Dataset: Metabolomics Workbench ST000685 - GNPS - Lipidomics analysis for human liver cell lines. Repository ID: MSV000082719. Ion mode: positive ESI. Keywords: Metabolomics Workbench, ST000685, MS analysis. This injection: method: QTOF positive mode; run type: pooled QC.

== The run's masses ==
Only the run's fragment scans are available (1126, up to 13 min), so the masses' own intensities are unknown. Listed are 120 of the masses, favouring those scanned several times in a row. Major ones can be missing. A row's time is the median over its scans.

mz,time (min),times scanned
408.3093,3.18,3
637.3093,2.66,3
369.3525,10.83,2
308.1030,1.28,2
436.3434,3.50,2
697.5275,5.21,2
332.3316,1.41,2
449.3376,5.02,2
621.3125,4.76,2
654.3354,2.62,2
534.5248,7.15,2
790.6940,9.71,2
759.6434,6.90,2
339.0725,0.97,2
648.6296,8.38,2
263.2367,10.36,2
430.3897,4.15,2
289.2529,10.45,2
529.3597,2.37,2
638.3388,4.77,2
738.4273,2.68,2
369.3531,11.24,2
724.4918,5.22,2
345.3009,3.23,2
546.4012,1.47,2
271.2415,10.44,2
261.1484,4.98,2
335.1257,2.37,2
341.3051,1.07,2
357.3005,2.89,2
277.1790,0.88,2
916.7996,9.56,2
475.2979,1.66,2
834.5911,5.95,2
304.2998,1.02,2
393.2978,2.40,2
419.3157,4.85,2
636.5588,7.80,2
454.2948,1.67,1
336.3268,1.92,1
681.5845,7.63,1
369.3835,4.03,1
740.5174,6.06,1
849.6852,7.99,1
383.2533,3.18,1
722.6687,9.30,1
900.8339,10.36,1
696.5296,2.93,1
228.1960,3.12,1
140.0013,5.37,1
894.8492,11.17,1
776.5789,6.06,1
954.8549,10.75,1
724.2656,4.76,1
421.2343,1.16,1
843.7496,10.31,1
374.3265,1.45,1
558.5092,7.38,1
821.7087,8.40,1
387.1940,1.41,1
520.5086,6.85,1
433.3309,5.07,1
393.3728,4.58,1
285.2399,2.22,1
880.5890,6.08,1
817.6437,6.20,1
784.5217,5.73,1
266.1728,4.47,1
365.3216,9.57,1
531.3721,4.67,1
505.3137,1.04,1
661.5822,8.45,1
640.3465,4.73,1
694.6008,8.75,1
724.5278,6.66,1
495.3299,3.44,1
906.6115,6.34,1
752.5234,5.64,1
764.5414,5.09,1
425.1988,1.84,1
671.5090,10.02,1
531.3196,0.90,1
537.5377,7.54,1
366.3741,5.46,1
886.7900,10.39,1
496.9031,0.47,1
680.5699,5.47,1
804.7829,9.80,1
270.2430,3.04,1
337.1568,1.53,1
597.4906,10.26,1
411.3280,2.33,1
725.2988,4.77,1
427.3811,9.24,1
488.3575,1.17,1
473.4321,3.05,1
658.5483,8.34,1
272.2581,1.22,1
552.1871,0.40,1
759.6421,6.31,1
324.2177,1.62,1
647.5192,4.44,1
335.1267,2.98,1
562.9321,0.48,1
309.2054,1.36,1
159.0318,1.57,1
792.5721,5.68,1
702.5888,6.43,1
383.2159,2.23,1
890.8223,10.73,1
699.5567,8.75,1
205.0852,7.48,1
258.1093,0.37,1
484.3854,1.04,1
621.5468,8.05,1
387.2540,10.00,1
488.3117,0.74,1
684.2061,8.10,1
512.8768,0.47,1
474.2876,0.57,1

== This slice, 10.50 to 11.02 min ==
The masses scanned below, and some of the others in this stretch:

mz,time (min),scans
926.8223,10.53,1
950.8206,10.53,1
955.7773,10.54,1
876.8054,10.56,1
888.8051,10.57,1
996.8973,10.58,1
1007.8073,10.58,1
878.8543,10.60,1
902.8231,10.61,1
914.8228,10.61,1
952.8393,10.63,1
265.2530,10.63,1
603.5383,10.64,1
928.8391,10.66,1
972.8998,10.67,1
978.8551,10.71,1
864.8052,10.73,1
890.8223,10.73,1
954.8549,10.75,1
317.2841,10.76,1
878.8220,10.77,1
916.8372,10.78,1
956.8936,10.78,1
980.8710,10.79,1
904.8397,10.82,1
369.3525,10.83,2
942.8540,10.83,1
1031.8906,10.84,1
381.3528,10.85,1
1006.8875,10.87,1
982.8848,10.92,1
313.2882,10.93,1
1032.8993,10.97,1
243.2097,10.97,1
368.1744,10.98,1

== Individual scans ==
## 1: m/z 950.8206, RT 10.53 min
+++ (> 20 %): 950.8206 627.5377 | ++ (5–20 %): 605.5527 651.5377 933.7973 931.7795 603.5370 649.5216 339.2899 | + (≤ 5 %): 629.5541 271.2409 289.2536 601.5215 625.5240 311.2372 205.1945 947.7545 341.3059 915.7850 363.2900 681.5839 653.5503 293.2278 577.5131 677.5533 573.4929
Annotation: [M+NH4]+ of TG 58:7, C61H104O6 (rule-based lipid annotation). Only the total of carbons and double bonds is known.
Peaks: 271.2409 = C20H31+ | 289.2536 = C20H33O+ | 339.2899 = C21H39O3+ | 601.5215 = C39H69O4+ | 603.5370 = C39H71O4+ | 605.5527 = C39H73O4+ | 627.5377 = C41H71O4+ | 649.5216 = C43H69O4+ | 651.5377 = C43H71O4+ | 950.8206 = C61H108NO6+ precursor

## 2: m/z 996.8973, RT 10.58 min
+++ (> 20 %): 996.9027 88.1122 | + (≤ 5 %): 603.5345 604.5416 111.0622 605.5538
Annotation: Best ion formula, uncertain: C64H118NO6+. (p = 0.68). Class: Glycerolipids.
Peaks: 603.5345 = C39H71O4+ | 996.9027 = C64H118NO6+ precursor

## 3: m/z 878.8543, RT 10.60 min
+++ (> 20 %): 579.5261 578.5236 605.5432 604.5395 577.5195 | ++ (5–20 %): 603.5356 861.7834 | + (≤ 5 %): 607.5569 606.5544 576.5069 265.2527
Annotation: Best ion formula, uncertain: C56H112NO5+.

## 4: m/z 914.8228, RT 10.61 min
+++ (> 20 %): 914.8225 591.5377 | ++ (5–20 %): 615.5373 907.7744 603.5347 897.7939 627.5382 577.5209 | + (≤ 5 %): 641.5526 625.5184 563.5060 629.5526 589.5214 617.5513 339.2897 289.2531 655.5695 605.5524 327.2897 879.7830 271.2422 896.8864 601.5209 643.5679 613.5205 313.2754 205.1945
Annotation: Lipid: TG 55:4 (C58H104O6, [M+NH4]+). Only the total of carbons and double bonds is known.
Peaks: 271.2422 = C20H31+ | 289.2531 = C20H33O+ | 327.2897 = C20H39O3+ | 339.2897 = C21H39O3+ | 563.5060 = C36H67O4+ | 577.5209 = C37H69O4+ | 589.5214 = C38H69O4+ | 591.5377 = C38H71O4+ | 601.5209 = C39H69O4+ | 603.5347 = C39H71O4+ | 605.5524 = C39H73O4+ | 615.5373 = C40H71O4+ | 617.5513 = C40H73O4+ | 627.5382 = C41H71O4+ | 629.5526 = C41H73O4+ | 641.5526 = C42H73O4+ | 655.5695 = C43H75O4+ | 879.7830 = C58H103O5+ loss of H2O + NH3 | 897.7939 = C58H105O6+ loss of NH3 | 914.8225 = C58H108NO6+ precursor

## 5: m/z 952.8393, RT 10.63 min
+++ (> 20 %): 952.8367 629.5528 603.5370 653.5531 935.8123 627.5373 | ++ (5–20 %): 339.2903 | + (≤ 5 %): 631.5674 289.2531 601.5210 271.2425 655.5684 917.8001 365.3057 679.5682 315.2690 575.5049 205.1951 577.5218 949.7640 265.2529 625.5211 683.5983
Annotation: Level 3: TG 58:6 | C61H106O6 | [M+NH4]+. Sum composition; the individual chains are not resolved.
Peaks: 271.2425 = C20H31+ | 289.2531 = C20H33O+ | 339.2903 = C21H39O3+ | 365.3057 = C23H41O3+ | 601.5210 = C39H69O4+ | 603.5370 = C39H71O4+ | 627.5373 = C41H71O4+ | 629.5528 = C41H73O4+ | 631.5674 = C41H75O4+ | 653.5531 = C43H73O4+ | 655.5684 = C43H75O4+ | 679.5682 = C45H75O4+ | 917.8001 = C61H105O5+ loss of H2O + NH3 | 935.8123 = C61H107O6+ loss of NH3 | 952.8367 = C61H110NO6+ precursor

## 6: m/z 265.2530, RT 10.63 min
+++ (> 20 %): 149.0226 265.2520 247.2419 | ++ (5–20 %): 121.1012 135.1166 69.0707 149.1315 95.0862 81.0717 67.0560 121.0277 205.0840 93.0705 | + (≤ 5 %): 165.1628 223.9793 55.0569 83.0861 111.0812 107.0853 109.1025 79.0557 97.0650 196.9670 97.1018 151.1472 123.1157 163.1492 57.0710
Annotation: Ion formula C18H33O+; adduct and structure open.

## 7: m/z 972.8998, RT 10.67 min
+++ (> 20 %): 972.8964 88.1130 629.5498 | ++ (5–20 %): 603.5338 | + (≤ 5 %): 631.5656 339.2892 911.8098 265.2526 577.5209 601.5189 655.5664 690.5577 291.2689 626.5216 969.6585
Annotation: Ion formula C62H118NO6+; adduct and structure open. (p = 0.91). Class: Glycerolipids.
Peaks: 265.2526 = C18H33O+ | 339.2892 = C21H39O3+ | 577.5209 = C37H69O4+ | 601.5189 = C39H69O4+ | 603.5338 = C39H71O4+ | 629.5498 = C41H73O4+ | 631.5656 = C41H75O4+ | 690.5577 = C42H76NO6+ | 972.8964 = C62H118NO6+ precursor

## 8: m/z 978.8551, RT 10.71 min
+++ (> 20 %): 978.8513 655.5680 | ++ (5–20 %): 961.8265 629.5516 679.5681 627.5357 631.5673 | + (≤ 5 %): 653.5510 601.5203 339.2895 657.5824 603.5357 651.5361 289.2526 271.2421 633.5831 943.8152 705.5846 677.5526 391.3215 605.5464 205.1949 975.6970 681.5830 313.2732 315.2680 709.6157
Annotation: triacylglycerol; TG 60:7; C63H108O6; [M+NH4]+. Sum composition; the individual chains are not resolved.
Peaks: 271.2421 = C20H31+ | 289.2526 = C20H33O+ | 339.2895 = C21H39O3+ | 601.5203 = C39H69O4+ | 603.5357 = C39H71O4+ | 627.5357 = C41H71O4+ | 629.5516 = C41H73O4+ | 631.5673 = C41H75O4+ | 633.5831 = C41H77O4+ | 651.5361 = C43H71O4+ | 653.5510 = C43H73O4+ | 655.5680 = C43H75O4+ | 657.5824 = C43H77O4+ | 677.5526 = C45H73O4+ | 679.5681 = C45H75O4+ | 705.5846 = C47H77O4+ | 943.8152 = C63H107O5+ loss of H2O + NH3 | 961.8265 = C63H109O6+ loss of NH3 | 978.8513 = C63H112NO6+ precursor

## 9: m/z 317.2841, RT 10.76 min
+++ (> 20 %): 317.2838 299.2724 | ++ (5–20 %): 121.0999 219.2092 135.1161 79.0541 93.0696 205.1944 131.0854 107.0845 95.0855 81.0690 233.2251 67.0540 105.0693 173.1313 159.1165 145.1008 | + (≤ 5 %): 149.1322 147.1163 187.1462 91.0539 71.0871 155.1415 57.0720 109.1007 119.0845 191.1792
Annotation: Ion formula C22H37O+; adduct and structure open. (p = 1.00). Class: Fatty Acyls.
Peaks: 67.0540 = C5H7+ | 79.0541 = C6H7+ | 81.0690 = C6H9+ | 91.0539 = C7H7+ | 93.0696 = C7H9+ | 95.0855 = C7H11+ | 105.0693 = C8H9+ | 107.0845 = C8H11+ | 109.1007 = C8H13+ | 119.0845 = C9H11+ loss of C13H26O | 121.0999 = C9H13+ loss of C13H24O | 131.0854 = C10H11+ loss of C12H26O | 135.1161 = C10H15+ loss of C12H22O | 145.1008 = C11H13+ loss of C11H24O | 147.1163 = C11H15+ loss of C11H22O | 149.1322 = C11H17+ loss of C11H20O | 155.1415 = C10H19O+ loss of C12H18 | 159.1165 = C12H15+ loss of C10H22O | 173.1313 = C13H17+ loss of C9H20O | 187.1462 = C14H19+ loss of C8H18O | 191.1792 = C14H23+ loss of C8H14O | 205.1944 = C15H25+ loss of C7H12O | 219.2092 = C16H27+ loss of C6H10O | 233.2251 = C17H29+ loss of C5H8O | 299.2724 = C22H35+ loss of H2O | 317.2838 = C22H37O+ precursor

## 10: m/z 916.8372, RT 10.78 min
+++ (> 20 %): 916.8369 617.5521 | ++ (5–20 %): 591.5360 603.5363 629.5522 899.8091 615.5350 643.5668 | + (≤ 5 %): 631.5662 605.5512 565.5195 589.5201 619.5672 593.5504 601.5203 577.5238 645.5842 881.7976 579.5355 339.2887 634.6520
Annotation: Lipid: TG 55:3 (C58H106O6, [M+NH4]+).
Peaks: 565.5195 = C36H69O4+ | 589.5201 = C38H69O4+ | 591.5360 = C38H71O4+ | 593.5504 = C38H73O4+ | 603.5363 = C39H71O4+ | 605.5512 = C39H73O4+ | 615.5350 = C40H71O4+ | 617.5521 = C40H73O4+ | 619.5672 = C40H75O4+ | 629.5522 = C41H73O4+ | 631.5662 = C41H75O4+ | 643.5668 = C42H75O4+ | 899.8091 = C58H107O6+ loss of NH3 | 916.8369 = C58H110NO6+ precursor

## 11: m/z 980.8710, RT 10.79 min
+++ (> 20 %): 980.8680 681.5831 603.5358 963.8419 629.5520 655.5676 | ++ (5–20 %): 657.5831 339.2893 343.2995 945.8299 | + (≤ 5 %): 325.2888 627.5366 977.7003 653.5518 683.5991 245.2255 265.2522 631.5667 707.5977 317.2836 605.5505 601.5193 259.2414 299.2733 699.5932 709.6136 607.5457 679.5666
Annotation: Level 3: TG 60:6 | C63H110O6 | [M+NH4]+. Sum composition; the individual chains are not resolved.
Peaks: 245.2255 = C18H29+ | 265.2522 = C18H33O+ | 325.2888 = C24H37+ | 339.2893 = C21H39O3+ | 343.2995 = C24H39O+ | 603.5358 = C39H71O4+ | 627.5366 = C41H71O4+ | 629.5520 = C41H73O4+ | 631.5667 = C41H75O4+ | 653.5518 = C43H73O4+ | 655.5676 = C43H75O4+ | 657.5831 = C43H77O4+ | 681.5831 = C45H77O4+ | 683.5991 = C45H79O4+ | 945.8299 = C63H109O5+ loss of H2O + NH3 | 963.8419 = C63H111O6+ loss of NH3 | 980.8680 = C63H114NO6+ precursor

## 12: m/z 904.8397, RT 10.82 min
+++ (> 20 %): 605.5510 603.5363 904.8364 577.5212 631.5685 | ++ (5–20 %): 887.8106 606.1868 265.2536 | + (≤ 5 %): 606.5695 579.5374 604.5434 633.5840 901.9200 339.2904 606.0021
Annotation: Lipid: TG 54:2 (C57H106O6, [M+NH4]+). Sum composition; the individual chains are not resolved.
Peaks: 265.2536 = C18H33O+ | 577.5212 = C37H69O4+ | 579.5374 = C37H71O4+ | 603.5363 = C39H71O4+ | 605.5510 = C39H73O4+ | 631.5685 = C41H75O4+ | 887.8106 = C57H107O6+ loss of NH3 | 904.8364 = C57H110NO6+ precursor

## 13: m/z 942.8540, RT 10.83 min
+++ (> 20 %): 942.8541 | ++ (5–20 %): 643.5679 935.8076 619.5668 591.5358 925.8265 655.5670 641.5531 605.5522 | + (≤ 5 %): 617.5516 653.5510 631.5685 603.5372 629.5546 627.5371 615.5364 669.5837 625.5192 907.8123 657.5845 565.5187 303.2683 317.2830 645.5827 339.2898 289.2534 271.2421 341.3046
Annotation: Ion formula C60H112NO6+; adduct and structure open. (p = 0.98). Class: Glycerolipids.
Peaks: 289.2534 = C20H33O+ | 303.2683 = C21H35O+ | 317.2830 = C22H37O+ | 339.2898 = C21H39O3+ | 565.5187 = C36H69O4+ | 591.5358 = C38H71O4+ | 603.5372 = C39H71O4+ | 605.5522 = C39H73O4+ | 615.5364 = C40H71O4+ | 617.5516 = C40H73O4+ | 619.5668 = C40H75O4+ | 627.5371 = C41H71O4+ | 631.5685 = C41H75O4+ | 641.5531 = C42H73O4+ | 643.5679 = C42H75O4+ | 645.5827 = C42H77O4+ | 655.5670 = C43H75O4+ | 657.5845 = C43H77O4+ | 669.5837 = C44H77O4+ | 907.8123 = C60H107O5+ loss of H2O + NH3 | 925.8265 = C60H109O6+ loss of NH3 | 942.8541 = C60H112NO6+ precursor

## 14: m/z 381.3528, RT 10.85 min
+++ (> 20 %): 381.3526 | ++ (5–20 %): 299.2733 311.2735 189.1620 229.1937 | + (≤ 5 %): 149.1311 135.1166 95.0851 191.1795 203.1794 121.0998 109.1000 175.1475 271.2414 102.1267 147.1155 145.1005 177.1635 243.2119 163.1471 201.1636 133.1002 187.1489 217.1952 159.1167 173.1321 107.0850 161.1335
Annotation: Best ion formula, uncertain: C28H45+. (p = 0.66).
Peaks: 95.0851 = C7H11+ | 107.0850 = C8H11+ | 109.1000 = C8H13+ | 121.0998 = C9H13+ | 133.1002 = C10H13+ | 135.1166 = C10H15+ | 145.1005 = C11H13+ | 147.1155 = C11H15+ | 149.1311 = C11H17+ | 159.1167 = C12H15+ | 161.1335 = C12H17+ | 163.1471 = C12H19+ | 173.1321 = C13H17+ | 175.1475 = C13H19+ | 177.1635 = C13H21+ | 187.1489 = C14H19+ loss of C14H26 | 189.1620 = C14H21+ loss of C14H24 | 191.1795 = C14H23+ loss of C14H22 | 201.1636 = C15H21+ loss of C13H24 | 203.1794 = C15H23+ loss of C13H22 | 217.1952 = C16H25+ loss of C12H20 | 229.1937 = C17H25+ loss of C11H20 | 243.2119 = C18H27+ loss of C10H18 | 271.2414 = C20H31+ loss of C8H14 | 299.2733 = C22H35+ loss of C6H10 | 311.2735 = C23H35+ loss of C5H10 | 381.3526 = C28H45+ precursor

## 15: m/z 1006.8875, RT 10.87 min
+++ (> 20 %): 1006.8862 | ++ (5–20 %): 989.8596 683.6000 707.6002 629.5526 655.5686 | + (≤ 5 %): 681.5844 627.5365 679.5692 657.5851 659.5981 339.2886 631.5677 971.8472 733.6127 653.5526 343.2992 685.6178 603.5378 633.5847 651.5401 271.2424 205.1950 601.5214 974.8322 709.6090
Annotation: triacylglycerol; TG 62:7; C65H112O6; [M+NH4]+.
Peaks: 205.1950 = C15H25+ | 271.2424 = C20H31+ | 339.2886 = C21H39O3+ | 343.2992 = C24H39O+ | 601.5214 = C39H69O4+ | 603.5378 = C39H71O4+ | 627.5365 = C41H71O4+ | 629.5526 = C41H73O4+ | 631.5677 = C41H75O4+ | 633.5847 = C41H77O4+ | 653.5526 = C43H73O4+ | 655.5686 = C43H75O4+ | 657.5851 = C43H77O4+ | 659.5981 = C43H79O4+ | 679.5692 = C45H75O4+ | 681.5844 = C45H77O4+ | 683.6000 = C45H79O4+ | 707.6002 = C47H79O4+ | 709.6090 = C47H81O4+ | 733.6127 = C49H81O4+ | 971.8472 = C65H111O5+ loss of H2O + NH3 | 989.8596 = C65H113O6+ loss of NH3 | 1006.8862 = C65H116NO6+ precursor

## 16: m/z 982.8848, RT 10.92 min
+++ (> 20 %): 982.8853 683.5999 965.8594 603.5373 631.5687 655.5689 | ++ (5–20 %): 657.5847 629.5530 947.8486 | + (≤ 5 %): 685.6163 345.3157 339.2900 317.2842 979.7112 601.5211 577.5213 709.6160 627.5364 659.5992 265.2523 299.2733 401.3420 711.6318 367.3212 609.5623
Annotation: Level 3: TG 60:5 | C63H112O6 | [M+NH4]+. Only the total of carbons and double bonds is known.
Peaks: 317.2842 = C22H37O+ | 339.2900 = C21H39O3+ | 345.3157 = C24H41O+ | 577.5213 = C37H69O4+ | 601.5211 = C39H69O4+ | 603.5373 = C39H71O4+ | 629.5530 = C41H73O4+ | 631.5687 = C41H75O4+ | 655.5689 = C43H75O4+ | 657.5847 = C43H77O4+ | 683.5999 = C45H79O4+ | 685.6163 = C45H81O4+ | 709.6160 = C47H81O4+ | 947.8486 = C63H111O5+ loss of H2O + NH3 | 965.8594 = C63H113O6+ loss of NH3 | 982.8853 = C63H116NO6+ precursor

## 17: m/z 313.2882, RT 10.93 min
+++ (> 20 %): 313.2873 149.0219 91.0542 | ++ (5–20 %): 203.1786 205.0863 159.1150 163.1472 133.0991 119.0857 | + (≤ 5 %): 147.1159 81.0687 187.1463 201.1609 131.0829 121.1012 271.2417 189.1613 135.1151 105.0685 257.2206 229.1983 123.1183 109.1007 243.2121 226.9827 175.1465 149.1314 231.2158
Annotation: Small ions: 121.1012 C9H13+, 119.0857 C9H11+, 91.0542 C7H7+.

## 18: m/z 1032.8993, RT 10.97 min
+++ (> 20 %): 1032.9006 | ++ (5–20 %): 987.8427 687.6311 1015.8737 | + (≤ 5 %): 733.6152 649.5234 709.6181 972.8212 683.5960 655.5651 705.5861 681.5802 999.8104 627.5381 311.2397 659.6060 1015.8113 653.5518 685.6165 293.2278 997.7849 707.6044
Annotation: Ion formula C67H118NO6+; adduct and structure open. (p = 0.96).
Peaks: 627.5381 = C41H71O4+ | 653.5518 = C43H73O4+ | 655.5651 = C43H75O4+ | 659.6060 = C47H79O+ | 681.5802 = C45H77O4+ | 683.5960 = C45H79O4+ | 685.6165 = C45H81O4+ | 687.6311 = C45H83O4+ | 733.6152 = C49H81O4+ | 987.8427 = C65H111O6+ loss of C2H7N | 1015.8737 = C67H115O6+ loss of NH3 | 1032.9006 = C67H118NO6+ precursor

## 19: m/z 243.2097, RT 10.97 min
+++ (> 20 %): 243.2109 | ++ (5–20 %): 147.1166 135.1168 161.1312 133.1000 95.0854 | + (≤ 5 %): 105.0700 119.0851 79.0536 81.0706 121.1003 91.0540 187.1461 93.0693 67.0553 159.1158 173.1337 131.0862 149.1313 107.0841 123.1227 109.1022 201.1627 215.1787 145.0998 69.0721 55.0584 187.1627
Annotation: Ion formula C18H27+; adduct and structure open. (p = 1.00).
Peaks: 67.0553 = C5H7+ loss of C13H20 | 79.0536 = C6H7+ loss of C12H20 | 81.0706 = C6H9+ loss of C12H18 | 91.0540 = C7H7+ loss of C11H20 | 93.0693 = C7H9+ loss of C11H18 | 95.0854 = C7H11+ loss of C11H16 | 105.0700 = C8H9+ loss of C10H18 | 107.0841 = C8H11+ loss of C10H16 | 109.1022 = C8H13+ loss of C10H14 | 119.0851 = C9H11+ loss of C9H16 | 121.1003 = C9H13+ loss of C9H14 | 131.0862 = C10H11+ loss of C8H16 | 133.1000 = C10H13+ loss of C8H14 | 135.1168 = C10H15+ loss of C8H12 | 145.0998 = C11H13+ loss of C7H14 | 147.1166 = C11H15+ loss of C7H12 | 149.1313 = C11H17+ loss of C7H10 | 159.1158 = C12H15+ loss of C6H12 | 161.1312 = C12H17+ loss of C6H10 | 187.1461 = C14H19+ loss of C4H8 | 201.1627 = C15H21+ loss of C3H6 | 215.1787 = C16H23+ loss of C2H4 | 243.2109 = C18H27+ precursor

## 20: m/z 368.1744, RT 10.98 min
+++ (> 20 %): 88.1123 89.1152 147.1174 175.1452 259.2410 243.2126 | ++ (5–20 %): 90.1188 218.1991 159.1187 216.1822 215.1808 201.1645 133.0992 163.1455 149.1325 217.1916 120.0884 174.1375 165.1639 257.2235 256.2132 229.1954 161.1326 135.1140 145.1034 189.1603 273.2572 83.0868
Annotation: Small ions: 165.1639 C12H21+, 161.1326 C12H17+, 149.1325 C11H17+, 88.1123 C5H14N+, 83.0868 C6H11+.

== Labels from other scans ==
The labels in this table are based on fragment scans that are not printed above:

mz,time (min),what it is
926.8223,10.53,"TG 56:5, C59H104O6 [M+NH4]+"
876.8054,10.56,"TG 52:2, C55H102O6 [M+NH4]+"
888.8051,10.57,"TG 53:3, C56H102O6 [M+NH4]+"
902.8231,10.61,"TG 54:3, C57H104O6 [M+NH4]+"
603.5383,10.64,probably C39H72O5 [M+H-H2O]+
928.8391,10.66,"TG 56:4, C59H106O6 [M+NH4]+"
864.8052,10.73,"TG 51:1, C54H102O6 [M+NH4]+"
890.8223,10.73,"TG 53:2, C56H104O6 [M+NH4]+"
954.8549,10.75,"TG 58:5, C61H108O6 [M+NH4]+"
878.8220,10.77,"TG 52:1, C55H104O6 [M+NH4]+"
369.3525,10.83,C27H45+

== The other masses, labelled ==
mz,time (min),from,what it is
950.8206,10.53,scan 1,"TG 58:7, C61H104O6 [M+NH4]+"
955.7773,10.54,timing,probably [M+Na]+ of the molecule that gives 950.8206 (TG 58:7)
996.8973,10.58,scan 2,tentatively C64H118NO6+
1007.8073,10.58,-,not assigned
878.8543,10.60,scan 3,tentatively C56H112NO5+
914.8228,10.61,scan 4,"TG 55:4, C58H104O6 [M+NH4]+"
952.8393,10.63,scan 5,"TG 58:6, C61H106O6 [M+NH4]+"
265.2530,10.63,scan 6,probably C18H33O+
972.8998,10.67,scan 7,C62H118NO6+
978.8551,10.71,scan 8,"TG 60:7, C63H108O6 [M+NH4]+"
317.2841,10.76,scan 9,C22H37O+
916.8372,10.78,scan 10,"TG 55:3, C58H106O6 [M+NH4]+"
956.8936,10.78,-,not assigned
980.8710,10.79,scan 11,"TG 60:6, C63H110O6 [M+NH4]+"
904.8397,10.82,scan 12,"TG 54:2, C57H106O6 [M+NH4]+"
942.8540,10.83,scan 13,C60H112NO6+
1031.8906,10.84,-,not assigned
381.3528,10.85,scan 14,tentatively C28H45+
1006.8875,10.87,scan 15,"TG 62:7, C65H112O6 [M+NH4]+"
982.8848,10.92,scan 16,"TG 60:5, C63H112O6 [M+NH4]+"
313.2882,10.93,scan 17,not assigned
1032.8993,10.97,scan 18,C67H118NO6+
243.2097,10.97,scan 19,C18H27+
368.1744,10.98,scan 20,not assigned

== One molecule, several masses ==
- At 10.53 min, 2 masses probably come from one molecule, TG 58:7 (C61H104O6): 950.8206 [M+NH4]+ and 955.7773 [M+Na]+.